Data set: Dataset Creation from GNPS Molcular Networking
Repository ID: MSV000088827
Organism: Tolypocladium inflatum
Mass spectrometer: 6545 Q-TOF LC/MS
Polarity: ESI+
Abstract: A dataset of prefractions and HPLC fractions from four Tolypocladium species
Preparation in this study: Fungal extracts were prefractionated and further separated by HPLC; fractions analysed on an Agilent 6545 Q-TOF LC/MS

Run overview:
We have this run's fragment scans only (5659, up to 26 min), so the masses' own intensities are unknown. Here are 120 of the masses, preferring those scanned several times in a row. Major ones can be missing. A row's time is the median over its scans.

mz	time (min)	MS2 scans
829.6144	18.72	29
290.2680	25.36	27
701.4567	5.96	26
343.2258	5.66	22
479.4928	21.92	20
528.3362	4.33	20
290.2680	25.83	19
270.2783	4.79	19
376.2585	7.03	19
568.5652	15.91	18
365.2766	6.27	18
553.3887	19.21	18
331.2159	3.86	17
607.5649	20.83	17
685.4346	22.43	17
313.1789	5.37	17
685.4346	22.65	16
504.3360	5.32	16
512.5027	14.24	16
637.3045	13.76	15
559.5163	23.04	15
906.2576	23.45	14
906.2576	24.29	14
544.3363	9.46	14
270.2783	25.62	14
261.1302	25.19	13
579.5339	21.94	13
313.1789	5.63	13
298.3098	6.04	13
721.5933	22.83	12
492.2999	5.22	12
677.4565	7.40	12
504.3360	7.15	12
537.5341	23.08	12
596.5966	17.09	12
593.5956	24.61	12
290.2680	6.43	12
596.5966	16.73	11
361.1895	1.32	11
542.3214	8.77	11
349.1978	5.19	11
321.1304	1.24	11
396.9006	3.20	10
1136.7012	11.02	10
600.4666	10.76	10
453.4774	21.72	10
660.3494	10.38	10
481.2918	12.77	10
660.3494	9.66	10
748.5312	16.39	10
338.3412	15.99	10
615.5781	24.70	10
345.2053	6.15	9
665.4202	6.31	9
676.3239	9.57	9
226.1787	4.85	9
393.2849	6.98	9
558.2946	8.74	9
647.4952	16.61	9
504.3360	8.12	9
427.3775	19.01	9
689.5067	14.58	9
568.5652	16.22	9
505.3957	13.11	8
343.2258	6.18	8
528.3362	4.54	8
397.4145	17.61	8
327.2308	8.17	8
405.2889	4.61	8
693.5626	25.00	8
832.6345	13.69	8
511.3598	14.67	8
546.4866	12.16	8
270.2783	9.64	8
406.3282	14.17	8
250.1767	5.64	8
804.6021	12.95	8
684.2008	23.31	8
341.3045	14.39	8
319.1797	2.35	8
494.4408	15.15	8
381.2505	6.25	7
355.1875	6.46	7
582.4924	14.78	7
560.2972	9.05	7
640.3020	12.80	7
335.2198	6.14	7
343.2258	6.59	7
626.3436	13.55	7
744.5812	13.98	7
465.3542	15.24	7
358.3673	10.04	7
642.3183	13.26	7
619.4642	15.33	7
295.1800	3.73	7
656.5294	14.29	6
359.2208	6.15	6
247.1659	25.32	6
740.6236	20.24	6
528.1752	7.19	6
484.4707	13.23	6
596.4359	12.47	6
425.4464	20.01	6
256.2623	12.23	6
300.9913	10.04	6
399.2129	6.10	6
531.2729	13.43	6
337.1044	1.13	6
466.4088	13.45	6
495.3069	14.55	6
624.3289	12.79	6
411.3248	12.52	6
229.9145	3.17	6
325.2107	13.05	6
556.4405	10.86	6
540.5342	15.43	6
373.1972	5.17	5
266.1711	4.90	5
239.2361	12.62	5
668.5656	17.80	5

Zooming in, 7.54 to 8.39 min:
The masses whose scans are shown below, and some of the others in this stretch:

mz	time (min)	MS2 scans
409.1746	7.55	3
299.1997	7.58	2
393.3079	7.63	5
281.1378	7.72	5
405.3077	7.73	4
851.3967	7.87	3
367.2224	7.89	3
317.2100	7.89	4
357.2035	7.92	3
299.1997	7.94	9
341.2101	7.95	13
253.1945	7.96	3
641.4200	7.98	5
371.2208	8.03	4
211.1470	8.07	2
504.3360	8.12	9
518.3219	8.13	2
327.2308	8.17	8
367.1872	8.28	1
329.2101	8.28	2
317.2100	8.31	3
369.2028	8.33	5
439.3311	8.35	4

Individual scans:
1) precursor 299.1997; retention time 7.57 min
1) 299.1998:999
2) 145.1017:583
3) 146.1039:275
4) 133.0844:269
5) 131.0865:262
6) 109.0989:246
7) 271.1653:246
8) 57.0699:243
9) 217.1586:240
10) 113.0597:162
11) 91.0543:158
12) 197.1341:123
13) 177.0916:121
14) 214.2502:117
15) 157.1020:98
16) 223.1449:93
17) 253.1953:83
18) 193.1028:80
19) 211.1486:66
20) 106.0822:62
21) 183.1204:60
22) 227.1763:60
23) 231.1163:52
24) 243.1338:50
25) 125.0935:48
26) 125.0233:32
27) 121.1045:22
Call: The ion is C20H27O2+.
Structure candidates, most likely first: CC(C)(O)c1ccc2c(c1)CCC1C(C)(C(=O)O)CCCC21C as [M+H-H2O]+, p=0.24; C=C(C)c1ccc2c(c1)CCC1C(C)(C(=O)O)CCCC21C as [M+H]+, p=0.04; not listed, p=0.72
Annotated peaks: m/z 299.1998 C20H27O2+ precursor; m/z 253.1953 C19H25+ (loss of CH2O2); m/z 217.1586 C15H21O+ (loss of C5H6O); m/z 211.1486 C16H19+ (loss of C4H8O2); m/z 177.0916 C11H13O2+; m/z 157.1020 C12H13+; m/z 145.1017 C11H13+; m/z 131.0865 C10H11+; m/z 113.0597 C6H9O2+; m/z 91.0543 C7H7+; m/z 57.0699 C4H9+

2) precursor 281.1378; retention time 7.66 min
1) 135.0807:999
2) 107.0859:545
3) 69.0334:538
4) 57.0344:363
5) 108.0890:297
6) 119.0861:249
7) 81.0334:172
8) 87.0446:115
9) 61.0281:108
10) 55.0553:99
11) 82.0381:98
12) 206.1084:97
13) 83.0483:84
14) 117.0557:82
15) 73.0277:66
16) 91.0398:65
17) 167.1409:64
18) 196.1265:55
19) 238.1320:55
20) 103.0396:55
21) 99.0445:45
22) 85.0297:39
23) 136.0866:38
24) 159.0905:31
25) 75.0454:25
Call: The ion is C15H21O5+.
Structure candidates for C15H22O6 [M+H-H2O]+, most likely first: Cc1ccc(C2OC(CO)C(O)C(C(O)CO)O2)cc1C, p=0.27; Cc1ccc(C2OCC(O)C(C(O)C(O)CO)O2)cc1C, p=0.09; Cc1ccc(C2OCC(O)C(C(O)C(O)CO)O2)c(C)c1, p=0.07; not listed, p=0.57
Annotated peaks: m/z 135.0807 C9H11O+; m/z 119.0861 C9H11+; m/z 117.0557 C5H9O3+; m/z 107.0859 C8H11+; m/z 103.0396 C4H7O3+; m/z 99.0445 C5H7O2+; m/z 91.0398 C3H7O3+; m/z 87.0446 C4H7O2+; m/z 83.0483 C5H7O+; m/z 81.0334 C5H5O+; m/z 73.0277 C3H5O2+; m/z 69.0334 C4H5O+; m/z 61.0281 C2H5O2+; m/z 57.0344 C3H5O+; m/z 55.0553 C4H7+

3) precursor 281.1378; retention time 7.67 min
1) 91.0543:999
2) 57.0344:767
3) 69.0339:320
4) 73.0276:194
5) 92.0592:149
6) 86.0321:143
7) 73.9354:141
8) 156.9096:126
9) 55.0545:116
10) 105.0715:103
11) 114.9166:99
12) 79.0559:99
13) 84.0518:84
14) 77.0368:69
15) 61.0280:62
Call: The ion is C15H21O5+.
Structure candidates for C15H20O5 [M+H]+, most likely first: CC1(C)OC2COC(OCc3ccccc3)C(O)C2O1, p=0.17; CC1(C)OC2C(CO)OC(OCc3ccccc3)C2O1, p=0.09; CC1(C)OC2OC(CO)C(OCc3ccccc3)C2O1, p=0.06; not listed, p=0.68
Annotated peaks: m/z 91.0543 C7H7+; m/z 73.0276 C3H5O2+; m/z 69.0339 C4H5O+; m/z 61.0280 C2H5O2+; m/z 57.0344 C3H5O+; m/z 55.0545 C4H7+

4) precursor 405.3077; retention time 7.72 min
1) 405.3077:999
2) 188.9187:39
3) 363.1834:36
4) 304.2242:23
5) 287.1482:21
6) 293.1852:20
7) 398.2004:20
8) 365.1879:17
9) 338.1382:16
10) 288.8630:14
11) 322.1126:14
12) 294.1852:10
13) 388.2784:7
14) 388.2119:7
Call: Best ion formula, uncertain: C22H42N2NaO3+. Another ion of the same compound would help confirm this.

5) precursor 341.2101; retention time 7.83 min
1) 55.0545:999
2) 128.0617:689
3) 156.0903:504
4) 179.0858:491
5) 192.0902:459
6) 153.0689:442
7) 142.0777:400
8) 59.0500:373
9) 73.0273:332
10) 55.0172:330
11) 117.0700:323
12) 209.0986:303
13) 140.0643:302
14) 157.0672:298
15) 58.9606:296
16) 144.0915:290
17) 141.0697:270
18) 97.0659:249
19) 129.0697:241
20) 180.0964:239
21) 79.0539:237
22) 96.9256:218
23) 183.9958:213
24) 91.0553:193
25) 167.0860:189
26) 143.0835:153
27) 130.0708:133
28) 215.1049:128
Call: The ion is C22H29O3+.
Annotated peaks: m/z 179.0858 C14H11+; m/z 167.0860 C13H11+; m/z 142.0777 C11H10+•; m/z 141.0697 C11H9+; m/z 129.0697 C10H9+; m/z 128.0617 C10H8+•; m/z 117.0700 C9H9+; m/z 97.0659 C6H9O+; m/z 91.0553 C7H7+; m/z 79.0539 C6H7+; m/z 59.0500 C3H7O+; m/z 55.0545 C4H7+; m/z 55.0172 C3H3O+

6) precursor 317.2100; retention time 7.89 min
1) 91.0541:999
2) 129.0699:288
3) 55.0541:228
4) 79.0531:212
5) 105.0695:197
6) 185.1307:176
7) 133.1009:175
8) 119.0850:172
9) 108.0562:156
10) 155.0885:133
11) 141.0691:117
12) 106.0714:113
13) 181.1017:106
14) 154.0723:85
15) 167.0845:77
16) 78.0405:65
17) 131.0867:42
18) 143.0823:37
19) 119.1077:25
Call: The ion is C20H29O3+.
Structure candidates, most likely first: Prostaglandin H2, CCCCCC(O)C=CC1C2CC(OO2)C1CC=CCCCC(=O)O as [M+H-2H2O]+, p=0.11; 15-deoxy-PGJ2, CCCCCC=CC=C1C(=O)C=CC1CC=CCCCC(=O)O as [M+H]+, p=0.03; PGD2 (LMFA03010004), CCCCCC(O)C=CC1C(=O)CC(O)C1CC=CCCCC(=O)O as [M+H-2H2O]+, p=0.03; not listed, p=0.83
Annotated peaks: m/z 133.1009 C10H13+; m/z 131.0867 C10H11+; m/z 129.0699 C10H9+; m/z 119.0850 C9H11+; m/z 108.0562 C7H8O+•; m/z 105.0695 C8H9+; m/z 91.0541 C7H7+; m/z 55.0541 C4H7+

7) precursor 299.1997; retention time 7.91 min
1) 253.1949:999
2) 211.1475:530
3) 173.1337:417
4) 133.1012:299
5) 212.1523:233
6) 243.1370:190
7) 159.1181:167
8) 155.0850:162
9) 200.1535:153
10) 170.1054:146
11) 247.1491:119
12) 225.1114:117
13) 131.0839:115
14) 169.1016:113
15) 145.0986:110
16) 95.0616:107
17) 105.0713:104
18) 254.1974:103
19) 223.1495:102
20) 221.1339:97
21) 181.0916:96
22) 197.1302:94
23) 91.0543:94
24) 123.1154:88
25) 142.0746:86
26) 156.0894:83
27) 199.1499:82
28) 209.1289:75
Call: The ion is C20H27O2+.
Annotated peaks: m/z 253.1949 C19H25+ (loss of CH2O2); m/z 247.1491 C19H19+; m/z 211.1475 C16H19+ (loss of C4H8O2); m/z 173.1337 C13H17+; m/z 169.1016 C13H13+; m/z 155.0850 C12H11+; m/z 133.1012 C10H13+; m/z 91.0543 C7H7+

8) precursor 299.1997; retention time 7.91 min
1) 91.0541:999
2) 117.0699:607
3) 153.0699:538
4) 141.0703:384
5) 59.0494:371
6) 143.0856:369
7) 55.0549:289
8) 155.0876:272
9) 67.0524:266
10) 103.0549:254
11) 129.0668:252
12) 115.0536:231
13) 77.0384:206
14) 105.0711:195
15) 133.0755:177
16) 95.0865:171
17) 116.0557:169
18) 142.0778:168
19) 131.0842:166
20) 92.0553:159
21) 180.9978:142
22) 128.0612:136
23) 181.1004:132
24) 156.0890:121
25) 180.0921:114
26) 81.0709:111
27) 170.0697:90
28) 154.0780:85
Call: The ion is C20H27O2+.
Annotated peaks: m/z 153.0699 C12H9+; m/z 143.0856 C11H11+; m/z 142.0778 C11H10+•; m/z 141.0703 C11H9+; m/z 128.0612 C10H8+•; m/z 117.0699 C9H9+; m/z 115.0536 C9H7+; m/z 103.0549 C8H7+; m/z 95.0865 C7H11+; m/z 91.0541 C7H7+; m/z 81.0709 C6H9+; m/z 77.0384 C6H5+; m/z 59.0494 C3H7O+; m/z 55.0549 C4H7+

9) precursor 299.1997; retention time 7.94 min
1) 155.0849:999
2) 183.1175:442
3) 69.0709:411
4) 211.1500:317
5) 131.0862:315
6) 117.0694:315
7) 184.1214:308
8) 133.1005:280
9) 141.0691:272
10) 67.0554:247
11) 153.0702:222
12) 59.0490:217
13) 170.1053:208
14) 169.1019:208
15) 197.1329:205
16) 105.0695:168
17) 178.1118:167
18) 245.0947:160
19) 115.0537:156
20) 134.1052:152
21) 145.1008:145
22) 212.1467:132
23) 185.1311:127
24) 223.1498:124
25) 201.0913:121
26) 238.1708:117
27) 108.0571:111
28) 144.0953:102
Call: The ion is C20H27O2+.
Structure candidates, most likely first: CC(C)c1ccc2c(c1)C(O)CC1C(C)(C(=O)O)CCCC21C as [M+H-H2O]+, p=0.13; C=C(C)c1ccc2c(c1)CCC1C(C)(C(=O)O)CCCC21C as [M+H]+, p=0.03; not listed, p=0.84
Annotated peaks: m/z 201.0913 C13H13O2+ (loss of C7H14); m/z 197.1329 C15H17+; m/z 183.1175 C14H15+; m/z 169.1019 C13H13+; m/z 155.0849 C12H11+; m/z 153.0702 C12H9+; m/z 145.1008 C11H13+; m/z 141.0691 C11H9+; m/z 133.1005 C10H13+; m/z 131.0862 C10H11+; m/z 117.0694 C9H9+; m/z 115.0537 C9H7+; m/z 108.0571 C7H8O+•; m/z 105.0695 C8H9+; m/z 69.0709 C5H9+; m/z 59.0490 C3H7O+

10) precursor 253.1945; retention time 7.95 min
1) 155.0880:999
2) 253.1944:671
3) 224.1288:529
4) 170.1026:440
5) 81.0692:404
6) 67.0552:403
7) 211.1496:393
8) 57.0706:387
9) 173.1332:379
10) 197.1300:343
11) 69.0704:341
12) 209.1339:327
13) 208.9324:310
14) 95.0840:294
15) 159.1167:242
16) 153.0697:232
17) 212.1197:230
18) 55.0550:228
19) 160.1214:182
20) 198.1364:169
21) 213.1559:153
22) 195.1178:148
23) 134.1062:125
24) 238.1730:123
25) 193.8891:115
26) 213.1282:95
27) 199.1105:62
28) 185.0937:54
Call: Best ion formula, uncertain: C19H25+. A better scan would help confirm this.

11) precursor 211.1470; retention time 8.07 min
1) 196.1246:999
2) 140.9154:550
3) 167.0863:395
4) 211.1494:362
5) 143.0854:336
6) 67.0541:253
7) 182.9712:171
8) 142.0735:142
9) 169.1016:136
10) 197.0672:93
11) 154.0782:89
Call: Best ion formula, uncertain: C16H19+. May be an in-source fragment.
Annotated peaks: m/z 211.1494 C16H19+ precursor; m/z 196.1246 C15H16+•; m/z 169.1016 C13H13+ (loss of C3H6); m/z 167.0863 C13H11+ (loss of C3H8); m/z 143.0854 C11H11+ (loss of C5H8); m/z 67.0541 C5H7+

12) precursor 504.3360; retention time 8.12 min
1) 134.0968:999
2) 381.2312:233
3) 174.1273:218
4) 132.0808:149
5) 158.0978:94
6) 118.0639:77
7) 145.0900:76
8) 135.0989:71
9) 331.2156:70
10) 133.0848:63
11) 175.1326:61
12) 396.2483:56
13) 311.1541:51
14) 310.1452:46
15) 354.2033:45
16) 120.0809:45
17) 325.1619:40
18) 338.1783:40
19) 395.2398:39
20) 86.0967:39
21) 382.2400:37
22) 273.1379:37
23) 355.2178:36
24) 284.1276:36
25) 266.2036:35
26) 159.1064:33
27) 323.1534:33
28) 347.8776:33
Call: Fragments with one fitting formula: 174.1273 C12H16N+, 134.0968 C9H12N+, 132.0808 C9H10N+. No confident formula. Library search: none.

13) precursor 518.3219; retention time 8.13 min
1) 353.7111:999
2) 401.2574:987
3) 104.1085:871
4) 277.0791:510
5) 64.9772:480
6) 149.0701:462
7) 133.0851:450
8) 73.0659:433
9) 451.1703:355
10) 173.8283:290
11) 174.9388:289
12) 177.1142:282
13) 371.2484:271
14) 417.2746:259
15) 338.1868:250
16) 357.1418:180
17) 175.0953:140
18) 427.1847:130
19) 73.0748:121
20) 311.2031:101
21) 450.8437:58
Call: Best ion formula, uncertain: C26H49NO7P+. A better scan would help confirm this. Much of the strong signal is not assigned to this ion.

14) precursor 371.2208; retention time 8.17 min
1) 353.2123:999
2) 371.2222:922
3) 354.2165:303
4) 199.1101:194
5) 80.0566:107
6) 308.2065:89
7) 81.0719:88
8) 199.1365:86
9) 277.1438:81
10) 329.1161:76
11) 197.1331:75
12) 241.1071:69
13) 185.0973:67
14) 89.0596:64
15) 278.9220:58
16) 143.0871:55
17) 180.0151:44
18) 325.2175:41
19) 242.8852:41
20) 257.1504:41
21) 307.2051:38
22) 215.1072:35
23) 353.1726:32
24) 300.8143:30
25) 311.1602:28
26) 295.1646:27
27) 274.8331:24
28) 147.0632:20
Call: The ion is C23H31O4+.
Annotated peaks: m/z 371.2222 C23H31O4+ precursor; m/z 353.2123 C23H29O3+ (loss of H2O); m/z 325.2175 C22H29O2+ (loss of CH2O2); m/z 277.1438 C16H21O4+ (loss of C7H10); m/z 197.1331 C15H17+; m/z 185.0973 C13H13O+

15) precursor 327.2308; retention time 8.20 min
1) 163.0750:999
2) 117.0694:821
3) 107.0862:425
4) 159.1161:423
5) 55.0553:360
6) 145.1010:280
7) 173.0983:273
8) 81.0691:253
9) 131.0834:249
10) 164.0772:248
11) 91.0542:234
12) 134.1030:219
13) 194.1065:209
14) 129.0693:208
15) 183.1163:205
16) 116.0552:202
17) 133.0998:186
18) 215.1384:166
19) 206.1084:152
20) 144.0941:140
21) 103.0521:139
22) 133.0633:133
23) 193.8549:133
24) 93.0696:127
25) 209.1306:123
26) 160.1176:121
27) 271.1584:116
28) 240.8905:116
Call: The ion is C22H31O2+.
Annotated peaks: m/z 183.1163 C14H15+; m/z 163.0750 C10H11O2+; m/z 159.1161 C12H15+; m/z 145.1010 C11H13+; m/z 144.0941 C11H12+•; m/z 129.0693 C10H9+; m/z 117.0694 C9H9+; m/z 107.0862 C8H11+; m/z 93.0696 C7H9+; m/z 91.0542 C7H7+; m/z 81.0691 C6H9+; m/z 55.0553 C4H7+

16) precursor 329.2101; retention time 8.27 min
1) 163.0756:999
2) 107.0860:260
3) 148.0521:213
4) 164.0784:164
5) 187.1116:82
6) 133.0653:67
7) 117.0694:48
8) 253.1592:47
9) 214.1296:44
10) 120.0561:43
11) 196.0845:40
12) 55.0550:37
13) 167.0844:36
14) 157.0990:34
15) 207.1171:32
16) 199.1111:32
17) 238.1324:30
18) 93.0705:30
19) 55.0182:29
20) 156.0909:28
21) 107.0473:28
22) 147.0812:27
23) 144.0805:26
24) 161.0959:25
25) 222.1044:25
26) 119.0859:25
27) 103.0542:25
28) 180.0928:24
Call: Likely formula C21H28O3 ([M+H]+, ion C21H29O3+).
Annotated peaks: m/z 253.1592 C18H21O+ (loss of C3H8O2); m/z 187.1116 C13H15O+; m/z 163.0756 C10H11O2+; m/z 148.0521 C9H8O2+•; m/z 133.0653 C9H9O+; m/z 117.0694 C9H9+; m/z 107.0860 C8H11+

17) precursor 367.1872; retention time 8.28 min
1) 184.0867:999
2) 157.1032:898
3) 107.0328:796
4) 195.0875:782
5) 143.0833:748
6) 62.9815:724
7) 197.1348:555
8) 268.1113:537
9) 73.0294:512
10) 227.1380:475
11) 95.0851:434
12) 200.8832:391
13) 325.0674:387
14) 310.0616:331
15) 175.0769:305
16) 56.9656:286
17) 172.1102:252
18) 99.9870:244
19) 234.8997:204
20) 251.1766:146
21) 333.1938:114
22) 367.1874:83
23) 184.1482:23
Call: Best ion formula, uncertain: C21H28NaO4+. A better scan would help confirm this. Much of the strong signal is not assigned to this ion.

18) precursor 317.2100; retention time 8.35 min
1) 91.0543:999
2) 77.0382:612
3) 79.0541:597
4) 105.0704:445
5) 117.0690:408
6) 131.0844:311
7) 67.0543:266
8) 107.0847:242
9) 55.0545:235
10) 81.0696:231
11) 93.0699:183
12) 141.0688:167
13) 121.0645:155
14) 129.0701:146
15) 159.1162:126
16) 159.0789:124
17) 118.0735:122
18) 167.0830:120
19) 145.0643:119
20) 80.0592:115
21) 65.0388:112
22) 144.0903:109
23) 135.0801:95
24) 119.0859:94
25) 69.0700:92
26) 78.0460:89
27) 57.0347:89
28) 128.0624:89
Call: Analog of Androst-4-ene-3, 6, 17-trione (CC12CCC3C(CC(=O)C4=CC(=O)CCC43C)C1CCC2=O); mass difference +16.0313, +CH4. (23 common, 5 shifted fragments) So [M+H]+ of C20H28O3. The link is tentative.
Annotated peaks: m/z 159.1162 C12H15+; m/z 129.0701 C10H9+; m/z 121.0645 C8H9O+; m/z 119.0859 C9H11+; m/z 107.0847 C8H11+; m/z 105.0704 C8H9+; m/z 93.0699 C7H9+; m/z 91.0543 C7H7+; m/z 81.0696 C6H9+; m/z 79.0541 C6H7+; m/z 77.0382 C6H5+; m/z 69.0700 C5H9+; m/z 67.0543 C5H7+; m/z 65.0388 C5H5+

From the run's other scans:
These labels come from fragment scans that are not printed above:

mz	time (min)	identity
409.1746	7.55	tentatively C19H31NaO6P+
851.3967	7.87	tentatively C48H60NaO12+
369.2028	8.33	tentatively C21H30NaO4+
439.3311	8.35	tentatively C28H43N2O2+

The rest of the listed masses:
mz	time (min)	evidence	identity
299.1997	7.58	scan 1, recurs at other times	C20H27O2+ (perhaps background, or a peak's tail)
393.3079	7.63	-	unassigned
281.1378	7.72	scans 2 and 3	C15H21O5+
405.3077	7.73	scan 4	tentatively C22H42N2NaO3+
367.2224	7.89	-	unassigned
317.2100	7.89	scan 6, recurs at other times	C20H29O3+ (perhaps background, or a peak's tail)
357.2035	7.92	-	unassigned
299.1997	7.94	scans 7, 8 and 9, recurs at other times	C20H27O2+ (perhaps background, or a peak's tail)
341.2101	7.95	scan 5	C22H29O3+
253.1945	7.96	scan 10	tentatively C19H25+
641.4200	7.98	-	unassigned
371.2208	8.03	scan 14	C23H31O4+
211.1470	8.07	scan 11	tentatively C16H19+
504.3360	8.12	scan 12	unassigned
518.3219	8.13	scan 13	tentatively C26H49NO7P+ (the spectrum may be mixed)
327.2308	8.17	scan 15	C22H31O2+
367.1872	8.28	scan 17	tentatively C21H28NaO4+ (the spectrum may be mixed)
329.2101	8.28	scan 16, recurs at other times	probably C21H28O3 [M+H]+ (perhaps background, or a peak's tail)
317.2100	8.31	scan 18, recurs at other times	probably C20H28O3 [M+H]+ (perhaps background, or a peak's tail)